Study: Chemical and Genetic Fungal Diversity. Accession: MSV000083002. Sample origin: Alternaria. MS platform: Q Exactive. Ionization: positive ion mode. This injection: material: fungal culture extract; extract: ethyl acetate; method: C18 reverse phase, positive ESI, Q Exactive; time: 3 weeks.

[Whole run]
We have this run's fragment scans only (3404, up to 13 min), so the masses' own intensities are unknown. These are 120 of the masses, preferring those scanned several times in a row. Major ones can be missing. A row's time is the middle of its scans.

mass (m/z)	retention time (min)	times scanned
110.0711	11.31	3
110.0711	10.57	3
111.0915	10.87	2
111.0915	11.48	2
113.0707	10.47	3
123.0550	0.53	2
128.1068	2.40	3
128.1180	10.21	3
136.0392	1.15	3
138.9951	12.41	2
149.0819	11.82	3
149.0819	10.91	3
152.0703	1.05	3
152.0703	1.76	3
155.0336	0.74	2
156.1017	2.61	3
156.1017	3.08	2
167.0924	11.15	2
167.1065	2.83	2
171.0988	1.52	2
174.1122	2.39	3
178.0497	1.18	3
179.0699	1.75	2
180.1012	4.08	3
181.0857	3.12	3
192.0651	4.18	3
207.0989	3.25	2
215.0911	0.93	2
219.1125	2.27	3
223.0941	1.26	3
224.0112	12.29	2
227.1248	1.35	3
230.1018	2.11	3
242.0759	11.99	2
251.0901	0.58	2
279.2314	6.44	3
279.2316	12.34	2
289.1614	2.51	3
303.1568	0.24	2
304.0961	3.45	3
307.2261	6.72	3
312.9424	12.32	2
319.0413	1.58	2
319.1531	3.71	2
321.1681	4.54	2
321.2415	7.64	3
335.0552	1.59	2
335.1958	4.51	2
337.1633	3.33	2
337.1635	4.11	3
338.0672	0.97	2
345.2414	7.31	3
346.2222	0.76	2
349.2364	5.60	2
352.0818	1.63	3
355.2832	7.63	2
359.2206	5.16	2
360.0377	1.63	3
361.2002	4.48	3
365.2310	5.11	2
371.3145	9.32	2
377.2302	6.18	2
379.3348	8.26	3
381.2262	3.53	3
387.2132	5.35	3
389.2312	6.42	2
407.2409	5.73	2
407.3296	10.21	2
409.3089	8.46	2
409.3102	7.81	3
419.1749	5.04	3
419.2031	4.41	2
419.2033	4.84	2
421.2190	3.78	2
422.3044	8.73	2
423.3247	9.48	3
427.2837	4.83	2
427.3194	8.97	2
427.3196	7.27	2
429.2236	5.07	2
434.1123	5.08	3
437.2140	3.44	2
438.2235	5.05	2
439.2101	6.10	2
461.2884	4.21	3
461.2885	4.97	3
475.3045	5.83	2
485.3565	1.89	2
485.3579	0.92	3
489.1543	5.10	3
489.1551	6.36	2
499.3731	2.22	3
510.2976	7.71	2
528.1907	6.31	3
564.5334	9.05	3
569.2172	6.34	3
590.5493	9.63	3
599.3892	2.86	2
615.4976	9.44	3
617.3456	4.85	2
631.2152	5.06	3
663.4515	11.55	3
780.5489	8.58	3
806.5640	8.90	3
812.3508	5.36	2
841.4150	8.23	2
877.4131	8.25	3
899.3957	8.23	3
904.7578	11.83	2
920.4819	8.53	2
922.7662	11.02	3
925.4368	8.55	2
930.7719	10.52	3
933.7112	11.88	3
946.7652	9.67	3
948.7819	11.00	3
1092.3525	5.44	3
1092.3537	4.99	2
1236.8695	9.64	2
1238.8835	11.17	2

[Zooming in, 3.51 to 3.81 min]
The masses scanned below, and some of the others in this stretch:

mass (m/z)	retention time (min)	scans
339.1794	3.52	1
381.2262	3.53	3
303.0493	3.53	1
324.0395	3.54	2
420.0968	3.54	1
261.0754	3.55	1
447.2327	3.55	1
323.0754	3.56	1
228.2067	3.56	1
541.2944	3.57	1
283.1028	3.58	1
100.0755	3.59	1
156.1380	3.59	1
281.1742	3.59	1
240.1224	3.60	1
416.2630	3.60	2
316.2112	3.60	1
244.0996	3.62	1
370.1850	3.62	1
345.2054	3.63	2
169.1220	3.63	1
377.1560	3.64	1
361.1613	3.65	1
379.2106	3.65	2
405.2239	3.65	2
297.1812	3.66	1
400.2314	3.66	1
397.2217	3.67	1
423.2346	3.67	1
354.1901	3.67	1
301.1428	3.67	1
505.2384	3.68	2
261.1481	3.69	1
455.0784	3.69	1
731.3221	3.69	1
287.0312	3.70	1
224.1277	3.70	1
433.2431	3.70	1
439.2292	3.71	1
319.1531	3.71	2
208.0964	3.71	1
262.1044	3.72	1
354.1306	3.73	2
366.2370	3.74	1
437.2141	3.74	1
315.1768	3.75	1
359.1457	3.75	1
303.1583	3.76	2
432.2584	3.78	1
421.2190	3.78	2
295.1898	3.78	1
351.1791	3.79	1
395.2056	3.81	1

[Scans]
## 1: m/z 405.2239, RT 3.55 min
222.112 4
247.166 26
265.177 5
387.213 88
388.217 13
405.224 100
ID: C21H34NaO6+; most likely C21H34O6 as [M+Na]+. No structure assigned. A better scan would help confirm this.
Peaks:
  247.166 C14H24NaO2+
  265.177 C14H26NaO3+
  387.213 C21H32NaO5+ (loss of H2O)
  405.224 precursor

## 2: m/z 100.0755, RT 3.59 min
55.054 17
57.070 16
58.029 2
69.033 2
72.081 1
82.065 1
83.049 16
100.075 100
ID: Composition C5H10NO+; not identified further.
Peaks:
  55.054 C4H7+ (loss of CH3NO)
  57.070 C4H9+ (loss of HNCO)
  58.029 C2H4NO+ (loss of C3H6)
  69.033 C4H5O+ (loss of CH5N)
  72.081 C4H10N+ (loss of CO)
  82.065 C5H8N+ (loss of H2O)
  83.049 C5H7O+ (loss of NH3)
  100.075 precursor

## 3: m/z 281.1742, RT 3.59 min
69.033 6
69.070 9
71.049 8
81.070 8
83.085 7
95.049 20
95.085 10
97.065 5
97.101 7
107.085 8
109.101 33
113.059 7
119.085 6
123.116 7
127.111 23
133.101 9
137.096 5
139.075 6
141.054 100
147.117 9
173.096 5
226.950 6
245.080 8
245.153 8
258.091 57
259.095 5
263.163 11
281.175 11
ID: Composition C16H25O4+; not identified further.
Peaks:
  69.033 C4H5O+
  69.070 C5H9+
  71.049 C4H7O+
  81.070 C6H9+
  83.085 C6H11+
  95.049 C6H7O+
  95.085 C7H11+
  97.065 C6H9O+
  97.101 C7H13+
  107.085 C8H11+
  109.101 C8H13+
  113.059 C6H9O2+
  119.085 C9H11+
  123.116 C9H15+
  127.111 C8H15O+
  133.101 C10H13+
  137.096 C9H13O+
  139.075 C8H11O2+
  141.054 C7H9O3+
  147.117 C11H15+
  245.153 C16H21O2+ (loss of 2 H2O)
  263.163 C16H23O3+ (loss of H2O)
  281.175 precursor

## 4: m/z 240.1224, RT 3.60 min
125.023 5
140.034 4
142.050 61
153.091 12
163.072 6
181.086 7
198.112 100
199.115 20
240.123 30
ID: C12H18NO4+; most likely C12H17NO4 as [M+H]+. No structure assigned.
Chance of each structure for C12H17NO4 [M+H]+:
  Dihydroisoflavipucine, Cc1cc2c(c(=O)[nH]1)OC(C(O)CC(C)C)O2, p=11%
  not listed, p=89%
Peaks:
  125.023 C6H5O3+
  140.034 C6H6NO3+
  142.050 C6H8NO3+ (loss of C6H10O)
  153.091 C9H13O2+ (loss of C3H5NO2)
  181.086 C10H13O3+ (loss of C2H5NO)
  198.112 C10H16NO3+ (loss of C2H2O)
  240.123 precursor

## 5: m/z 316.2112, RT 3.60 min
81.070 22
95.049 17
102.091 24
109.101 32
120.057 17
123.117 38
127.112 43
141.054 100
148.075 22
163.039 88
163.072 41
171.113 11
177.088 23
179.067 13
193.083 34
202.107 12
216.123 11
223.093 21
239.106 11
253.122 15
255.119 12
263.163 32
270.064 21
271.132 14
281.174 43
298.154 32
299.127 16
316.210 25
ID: Composition C16H30NO5+; not identified further.
Peaks:
  81.070 C6H9+
  95.049 C6H7O+
  109.101 C8H13+
  120.057 C8H8O+•
  123.117 C9H15+
  127.112 C8H15O+
  141.054 C7H9O3+
  163.039 C9H7O3+
  202.107 C9H16NO4+
  216.123 C10H18NO4+
  263.163 C16H23O3+ (loss of 2 H2O + NH3)
  281.174 C16H25O4+ (loss of H2O + NH3)
  316.210 precursor

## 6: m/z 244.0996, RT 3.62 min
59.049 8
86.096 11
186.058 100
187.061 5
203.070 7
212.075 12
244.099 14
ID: Ranked ion formulas (unconfirmed): C11H18NO3S+, score 0.82. The first would be C11H17NO3S as [M+H]+. Assuming C11H18NO3S+: peaks explained: 186.058 C8H12NO2S+, 86.096 C5H12N+, 59.049 C3H7O+.

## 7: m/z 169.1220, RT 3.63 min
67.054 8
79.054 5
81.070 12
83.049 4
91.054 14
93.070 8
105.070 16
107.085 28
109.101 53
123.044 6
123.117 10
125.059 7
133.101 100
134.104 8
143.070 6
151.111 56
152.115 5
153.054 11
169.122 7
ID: Composition C10H17O2+; not identified further. Class: Lactones.
Peaks:
  67.054 C5H7+
  79.054 C6H7+ (loss of C4H10O2)
  81.070 C6H9+ (loss of C4H8O2)
  83.049 C5H7O+ (loss of C5H10O)
  91.054 C7H7+
  93.070 C7H9+ (loss of C3H8O2)
  105.070 C8H9+
  107.085 C8H11+ (loss of C2H6O2)
  109.101 C8H13+ (loss of C2H4O2)
  123.117 C9H15+ (loss of CH2O2)
  125.059 C7H9O2+ (loss of C3H8)
  133.101 C10H13+ (loss of 2 H2O)
  151.111 C10H15O+ (loss of H2O)
  169.122 precursor

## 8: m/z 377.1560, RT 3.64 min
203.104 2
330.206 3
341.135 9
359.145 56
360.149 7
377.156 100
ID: C18H26NaO7+; most likely C18H26O7 as [M+Na]+. No structure assigned.
Peaks:
  203.104 C11H16NaO2+
  359.145 C18H24NaO6+ (loss of H2O)
  377.156 precursor

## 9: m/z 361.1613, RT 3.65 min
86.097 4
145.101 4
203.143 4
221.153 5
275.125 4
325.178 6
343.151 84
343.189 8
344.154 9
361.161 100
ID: C18H26NaO6+; most likely C18H26O6 as [M+Na]+. No structure assigned.
Peaks:
  145.101 C11H13+
  203.143 C14H19O+
  221.153 C14H21O2+
  275.125 C14H20NaO4+ (loss of C4H6O2)
  343.151 C18H24NaO5+ (loss of H2O)
  361.161 precursor

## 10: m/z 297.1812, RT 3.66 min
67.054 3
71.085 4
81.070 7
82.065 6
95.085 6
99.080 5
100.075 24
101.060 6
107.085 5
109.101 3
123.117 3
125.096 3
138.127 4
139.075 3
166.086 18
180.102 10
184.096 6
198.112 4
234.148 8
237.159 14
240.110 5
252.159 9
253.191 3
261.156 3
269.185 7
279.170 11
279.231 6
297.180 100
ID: Mass differences fit H2O to 279.170, CO to 269.185, CO2 to 253.191, C2H4O2 to 237.159. Low-mass fragments fit 139.075 C8H11O2+, 138.127 C9H16N+, 125.096 C8H13O+, 123.117 C9H15+, 109.101 C8H13+, 107.085 C8H11+, 101.060 C5H9O2+, 100.075 C5H10NO+, 99.080 C6H11O+, 95.085 C7H11+, 82.065 C5H8N+, 81.070 C6H9+, 71.085 C5H11+, 67.054 C5H7+.

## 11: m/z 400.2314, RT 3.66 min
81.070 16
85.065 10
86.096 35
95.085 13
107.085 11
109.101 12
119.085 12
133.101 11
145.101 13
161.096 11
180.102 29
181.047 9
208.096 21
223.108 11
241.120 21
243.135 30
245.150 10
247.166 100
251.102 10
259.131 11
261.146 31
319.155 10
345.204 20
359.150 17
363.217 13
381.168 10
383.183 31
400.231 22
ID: Composition C20H34NO7+; not identified further. A better scan would help confirm this.

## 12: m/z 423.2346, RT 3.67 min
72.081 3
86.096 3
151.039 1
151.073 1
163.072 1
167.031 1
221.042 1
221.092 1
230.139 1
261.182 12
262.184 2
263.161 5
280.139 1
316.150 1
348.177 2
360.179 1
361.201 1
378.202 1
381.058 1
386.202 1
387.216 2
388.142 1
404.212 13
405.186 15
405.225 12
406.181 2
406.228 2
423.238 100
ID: Mass differences fit H2O to 405.225, C6H10O5 to 261.182. Low-mass fragments fit 86.096 C5H12N+, 72.081 C4H10N+.

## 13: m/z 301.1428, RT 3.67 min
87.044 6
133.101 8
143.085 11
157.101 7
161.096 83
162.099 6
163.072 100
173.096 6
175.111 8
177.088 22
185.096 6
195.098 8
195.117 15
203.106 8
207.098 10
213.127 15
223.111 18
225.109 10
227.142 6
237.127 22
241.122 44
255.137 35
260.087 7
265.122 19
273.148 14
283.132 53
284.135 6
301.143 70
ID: Composition C18H21O4+; not identified further.
Peaks:
  87.044 C4H7O2+
  133.101 C10H13+
  143.085 C11H11+
  157.101 C12H13+
  161.096 C11H13O+
  173.096 C12H13O+
  175.111 C12H15O+
  185.096 C13H13O+
  195.117 C15H15+
  203.106 C13H15O2+ (loss of C5H6O2)
  213.127 C15H17O+ (loss of C3H4O3)
  223.111 C16H15O+ (loss of C2H6O3)
  227.142 C16H19O+ (loss of C2H2O3)
  237.127 C17H17O+ (loss of CH2O2 + H2O)
  241.122 C16H17O2+ (loss of C2H4O2)
  255.137 C17H19O2+ (loss of CH2O2)
  265.122 C18H17O2+ (loss of 2 H2O)
  273.148 C17H21O3+ (loss of CO)
  283.132 C18H19O3+ (loss of H2O)
  301.143 precursor

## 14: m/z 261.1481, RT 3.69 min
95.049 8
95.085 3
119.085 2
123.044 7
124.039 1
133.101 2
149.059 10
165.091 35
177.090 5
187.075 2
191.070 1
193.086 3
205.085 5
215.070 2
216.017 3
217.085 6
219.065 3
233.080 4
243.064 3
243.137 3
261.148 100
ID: Composition C16H21O3+; not identified further.
Peaks:
  95.049 C6H7O+
  95.085 C7H11+
  119.085 C9H11+
  123.044 C7H7O2+
  133.101 C10H13+
  149.059 C9H9O2+
  165.091 C10H13O2+ (loss of C6H8O)
  177.090 C11H13O2+ (loss of C5H8O)
  187.075 C12H11O2+ (loss of C4H10O)
  191.070 C11H11O3+ (loss of C5H10)
  193.086 C11H13O3+ (loss of C5H8)
  205.085 C12H13O3+ (loss of C4H8)
  217.085 C13H13O3+ (loss of C3H8)
  243.137 C16H19O2+ (loss of H2O)
  261.148 precursor

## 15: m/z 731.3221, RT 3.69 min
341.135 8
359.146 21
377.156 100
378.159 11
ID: Comes out with scan 8, and together they fit one molecule, C18H26O7, as [M+Na]+ there and [2M+Na]+ here. That would make the ion C36H52NaO14+.
Peaks:
  341.135 C18H22NaO5+
  359.146 C18H24NaO6+
  377.156 C18H26NaO7+

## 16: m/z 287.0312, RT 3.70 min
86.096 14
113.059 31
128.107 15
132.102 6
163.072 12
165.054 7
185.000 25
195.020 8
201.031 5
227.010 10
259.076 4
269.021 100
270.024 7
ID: Mass differences fit H2O to 269.021, C2H4O2 to 227.010. Low-mass fragments fit 113.059 C6H9O2+, 86.096 C5H12N+.

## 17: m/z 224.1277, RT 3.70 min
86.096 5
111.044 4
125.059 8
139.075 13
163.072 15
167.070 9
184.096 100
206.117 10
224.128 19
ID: Composition C12H18NO3+; not identified further.
Peaks:
  86.096 C5H12N+
  111.044 C6H7O2+
  125.059 C7H9O2+ (loss of C5H9NO)
  139.075 C8H11O2+ (loss of C4H7NO)
  167.070 C9H11O3+ (loss of C3H7N)
  184.096 C9H14NO3+ (loss of C3H4)
  206.117 C12H16NO2+ (loss of H2O)
  224.128 precursor

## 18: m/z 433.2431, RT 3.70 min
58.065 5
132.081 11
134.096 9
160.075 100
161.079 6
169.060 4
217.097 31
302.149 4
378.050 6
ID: Best ion formula, uncertain: C22H33N4O5+.
Chance of each structure for C22H32N4O5 [M+H]+:
  CC(C)CC1NC(=O)C(C)N(C)C(=O)CNC(=O)C(C(O)c2ccccc2)N(C)C1=O, p=22%
  not listed, p=78%
Peaks:
  58.065 C3H8N+
  132.081 C9H10N+
  134.096 C9H12N+
  160.075 C10H10NO+
  169.060 C7H9N2O3+
  217.097 C12H13N2O2+
  302.149 C16H20N3O3+

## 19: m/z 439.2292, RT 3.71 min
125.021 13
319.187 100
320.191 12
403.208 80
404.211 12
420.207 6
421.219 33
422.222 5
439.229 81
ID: C21H36NaO8+; most likely C21H36O8 as [M+Na]+. No structure assigned.
Chance of each structure for C21H36O8 [M+Na]+:
  CC1CC2(CO2)C(O)C(C)C(O)C(C)C(=O)OC(C(C)O)C(C)C(O)C(C)C1=O, p=12%
  CCC1OC(=O)C(C)C(O)C(C)C(=O)C(C)(O)CC(C)C(=O)C(C)C(O)C1(C)O (in silico), p=4%
  not listed, p=84%
Peaks:
  125.021 C4H6NaO3+
  319.187 C17H28NaO4+
  421.219 C21H34NaO7+ (loss of H2O)
  439.229 precursor

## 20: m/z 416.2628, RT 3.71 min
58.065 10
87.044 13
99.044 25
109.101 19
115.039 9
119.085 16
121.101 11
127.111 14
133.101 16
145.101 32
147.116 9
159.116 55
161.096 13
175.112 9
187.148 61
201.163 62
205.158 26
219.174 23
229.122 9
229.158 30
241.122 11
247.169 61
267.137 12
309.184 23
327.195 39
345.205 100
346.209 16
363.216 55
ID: C21H38NO7+; most likely C21H34O7 as [M+NH4]+. No structure assigned.
Peaks:
  87.044 C4H7O2+
  99.044 C5H7O2+
  109.101 C8H13+
  115.039 C5H7O3+
  119.085 C9H11+
  121.101 C9H13+
  127.111 C8H15O+
  133.101 C10H13+
  145.101 C11H13+
  147.116 C11H15+
  159.116 C12H15+
  161.096 C11H13O+
  175.112 C12H15O+
  187.148 C14H19+
  201.163 C15H21+
  205.158 C14H21O+
  219.174 C15H23O+
  327.195 C21H27O3+
  345.205 C21H29O4+
  363.216 C21H31O5+ (loss of 2 H2O + NH3)

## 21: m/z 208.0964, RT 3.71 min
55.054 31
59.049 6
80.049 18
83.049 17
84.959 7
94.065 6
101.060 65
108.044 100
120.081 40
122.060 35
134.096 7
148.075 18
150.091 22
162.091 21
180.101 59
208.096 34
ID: Composition C11H14NO3+; not identified further.
Peaks:
  55.054 C4H7+
  59.049 C3H7O+
  80.049 C5H6N+
  83.049 C5H7O+
  94.065 C6H8N+
  101.060 C5H9O2+
  108.044 C6H6NO+
  120.081 C8H10N+ (loss of C3H4O3)
  122.060 C7H8NO+ (loss of C4H6O2)
  134.096 C9H12N+ (loss of C2H2O3)
  148.075 C9H10NO+ (loss of C2H4O2)
  150.091 C9H12NO+ (loss of C2H2O2)
  162.091 C10H12NO+ (loss of CH2O2)
  180.101 C10H14NO2+ (loss of CO)
  208.096 precursor

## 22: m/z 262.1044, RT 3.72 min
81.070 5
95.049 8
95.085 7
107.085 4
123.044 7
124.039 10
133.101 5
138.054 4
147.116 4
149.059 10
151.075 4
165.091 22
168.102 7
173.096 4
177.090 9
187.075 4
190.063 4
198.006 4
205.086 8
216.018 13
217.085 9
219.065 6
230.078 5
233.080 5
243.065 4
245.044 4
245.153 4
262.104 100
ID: C12H17NNaO4+; most likely C12H17NO4 as [M+Na]+. No structure assigned. A better scan would help confirm this.
Chance of each structure for C12H17NO4 [M+Na]+:
  Dihydroisoflavipucine, Cc1cc2c(c(=O)[nH]1)OC(C(O)CC(C)C)O2, p=14%
  not listed, p=86%
Peaks:
  81.070 C6H9+
  95.049 C6H7O+
  95.085 C7H11+
  107.085 C8H11+
  123.044 C7H7O2+
  124.039 C6H6NO2+
  133.101 C10H13+
  138.054 C7H8NO2+
  147.116 C11H15+
  149.059 C9H9O2+
  151.075 C9H11O2+
  165.091 C10H13O2+ (loss of C2H4NNaO2)
  168.102 C9H14NO2+ (loss of C3H3NaO2)
  173.096 C12H13O+
  177.090 C11H13O2+ (loss of CH4NNaO2)
  187.075 C12H11O2+
  205.086 C12H13O3+
  230.078 C11H13NNaO3+ (loss of CH4O)
  262.104 precursor

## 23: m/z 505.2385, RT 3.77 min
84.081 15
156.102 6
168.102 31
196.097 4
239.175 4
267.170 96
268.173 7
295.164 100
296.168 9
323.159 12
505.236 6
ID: Ranked ion formulas (unconfirmed): C22H37N2O11+, score 0.34; C23H41N2O6S2+, score 0.14. Low-mass fragments fit 156.102 C8H14NO2+, 84.081 C5H10N+.

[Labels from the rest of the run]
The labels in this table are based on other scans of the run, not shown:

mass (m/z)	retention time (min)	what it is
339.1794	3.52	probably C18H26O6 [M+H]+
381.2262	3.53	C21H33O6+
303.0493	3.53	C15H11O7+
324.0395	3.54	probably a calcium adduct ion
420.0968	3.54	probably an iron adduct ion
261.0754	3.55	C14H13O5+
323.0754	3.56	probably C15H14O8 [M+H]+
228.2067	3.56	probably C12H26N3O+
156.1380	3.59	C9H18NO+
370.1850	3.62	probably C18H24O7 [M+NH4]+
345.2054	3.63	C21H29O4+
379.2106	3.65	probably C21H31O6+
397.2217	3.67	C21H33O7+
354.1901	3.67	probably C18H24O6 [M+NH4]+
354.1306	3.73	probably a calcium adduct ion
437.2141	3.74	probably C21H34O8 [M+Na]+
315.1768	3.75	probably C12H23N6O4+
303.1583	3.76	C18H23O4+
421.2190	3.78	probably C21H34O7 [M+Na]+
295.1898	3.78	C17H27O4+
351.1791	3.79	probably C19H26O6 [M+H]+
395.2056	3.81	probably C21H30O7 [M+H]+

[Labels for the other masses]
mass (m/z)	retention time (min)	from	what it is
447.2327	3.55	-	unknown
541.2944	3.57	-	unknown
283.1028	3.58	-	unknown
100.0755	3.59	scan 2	C5H10NO+
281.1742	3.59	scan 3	C16H25O4+
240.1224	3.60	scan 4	probably C12H17NO4 [M+H]+
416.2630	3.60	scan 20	probably C21H34O7 [M+NH4]+
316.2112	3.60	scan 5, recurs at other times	C16H30NO5+ (perhaps background, or a peak's tail)
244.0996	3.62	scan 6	unknown
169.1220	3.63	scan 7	C10H17O2+
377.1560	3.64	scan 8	probably C18H26O7 [M+Na]+
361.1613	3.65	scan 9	probably C18H26O6 [M+Na]+
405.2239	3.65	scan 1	probably C21H34O6 [M+Na]+
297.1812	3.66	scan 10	unknown
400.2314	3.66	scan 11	probably C20H34NO7+
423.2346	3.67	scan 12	unknown
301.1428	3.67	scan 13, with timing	probably [M+H-2H2O]+ of the molecule that gives 354.1901 (C18H24O6)
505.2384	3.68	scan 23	unknown
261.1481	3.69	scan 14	C16H21O3+
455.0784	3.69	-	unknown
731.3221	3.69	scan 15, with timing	probably [2M+Na]+ of the molecule that gives 377.1560 (C18H26O7)
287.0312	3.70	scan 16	unknown
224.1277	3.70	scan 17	C12H18NO3+
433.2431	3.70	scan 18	tentatively C22H33N4O5+
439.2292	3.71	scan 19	probably C21H36O8 [M+Na]+
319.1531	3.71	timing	probably [M+H-H2O]+ of the molecule that gives 354.1901 (C18H24O6)
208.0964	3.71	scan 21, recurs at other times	C11H14NO3+ (perhaps background, or a peak's tail)
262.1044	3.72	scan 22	probably C12H17NO4 [M+Na]+
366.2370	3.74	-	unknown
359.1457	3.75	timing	probably [M+Na]+ of the molecule that gives 354.1901 (C18H24O6)
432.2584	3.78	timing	probably [M+NH4]+ of the molecule that gives 437.2141 (C21H34O8)

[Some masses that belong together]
- At 3.64 min, 2 masses probably come from one molecule, C18H26O7: 377.1560 [M+Na]+ and 731.3221 [2M+Na]+.
- At 3.67 min, 4 masses probably come from one molecule, C18H24O6: 354.1901 [M+NH4]+, 359.1457 [M+Na]+, 319.1531 [M+H-H2O]+ and 301.1428 [M+H-2H2O]+.
- At 3.74 min, 2 masses probably come from one molecule, C21H34O8: 437.2141 [M+Na]+ and 432.2584 [M+NH4]+.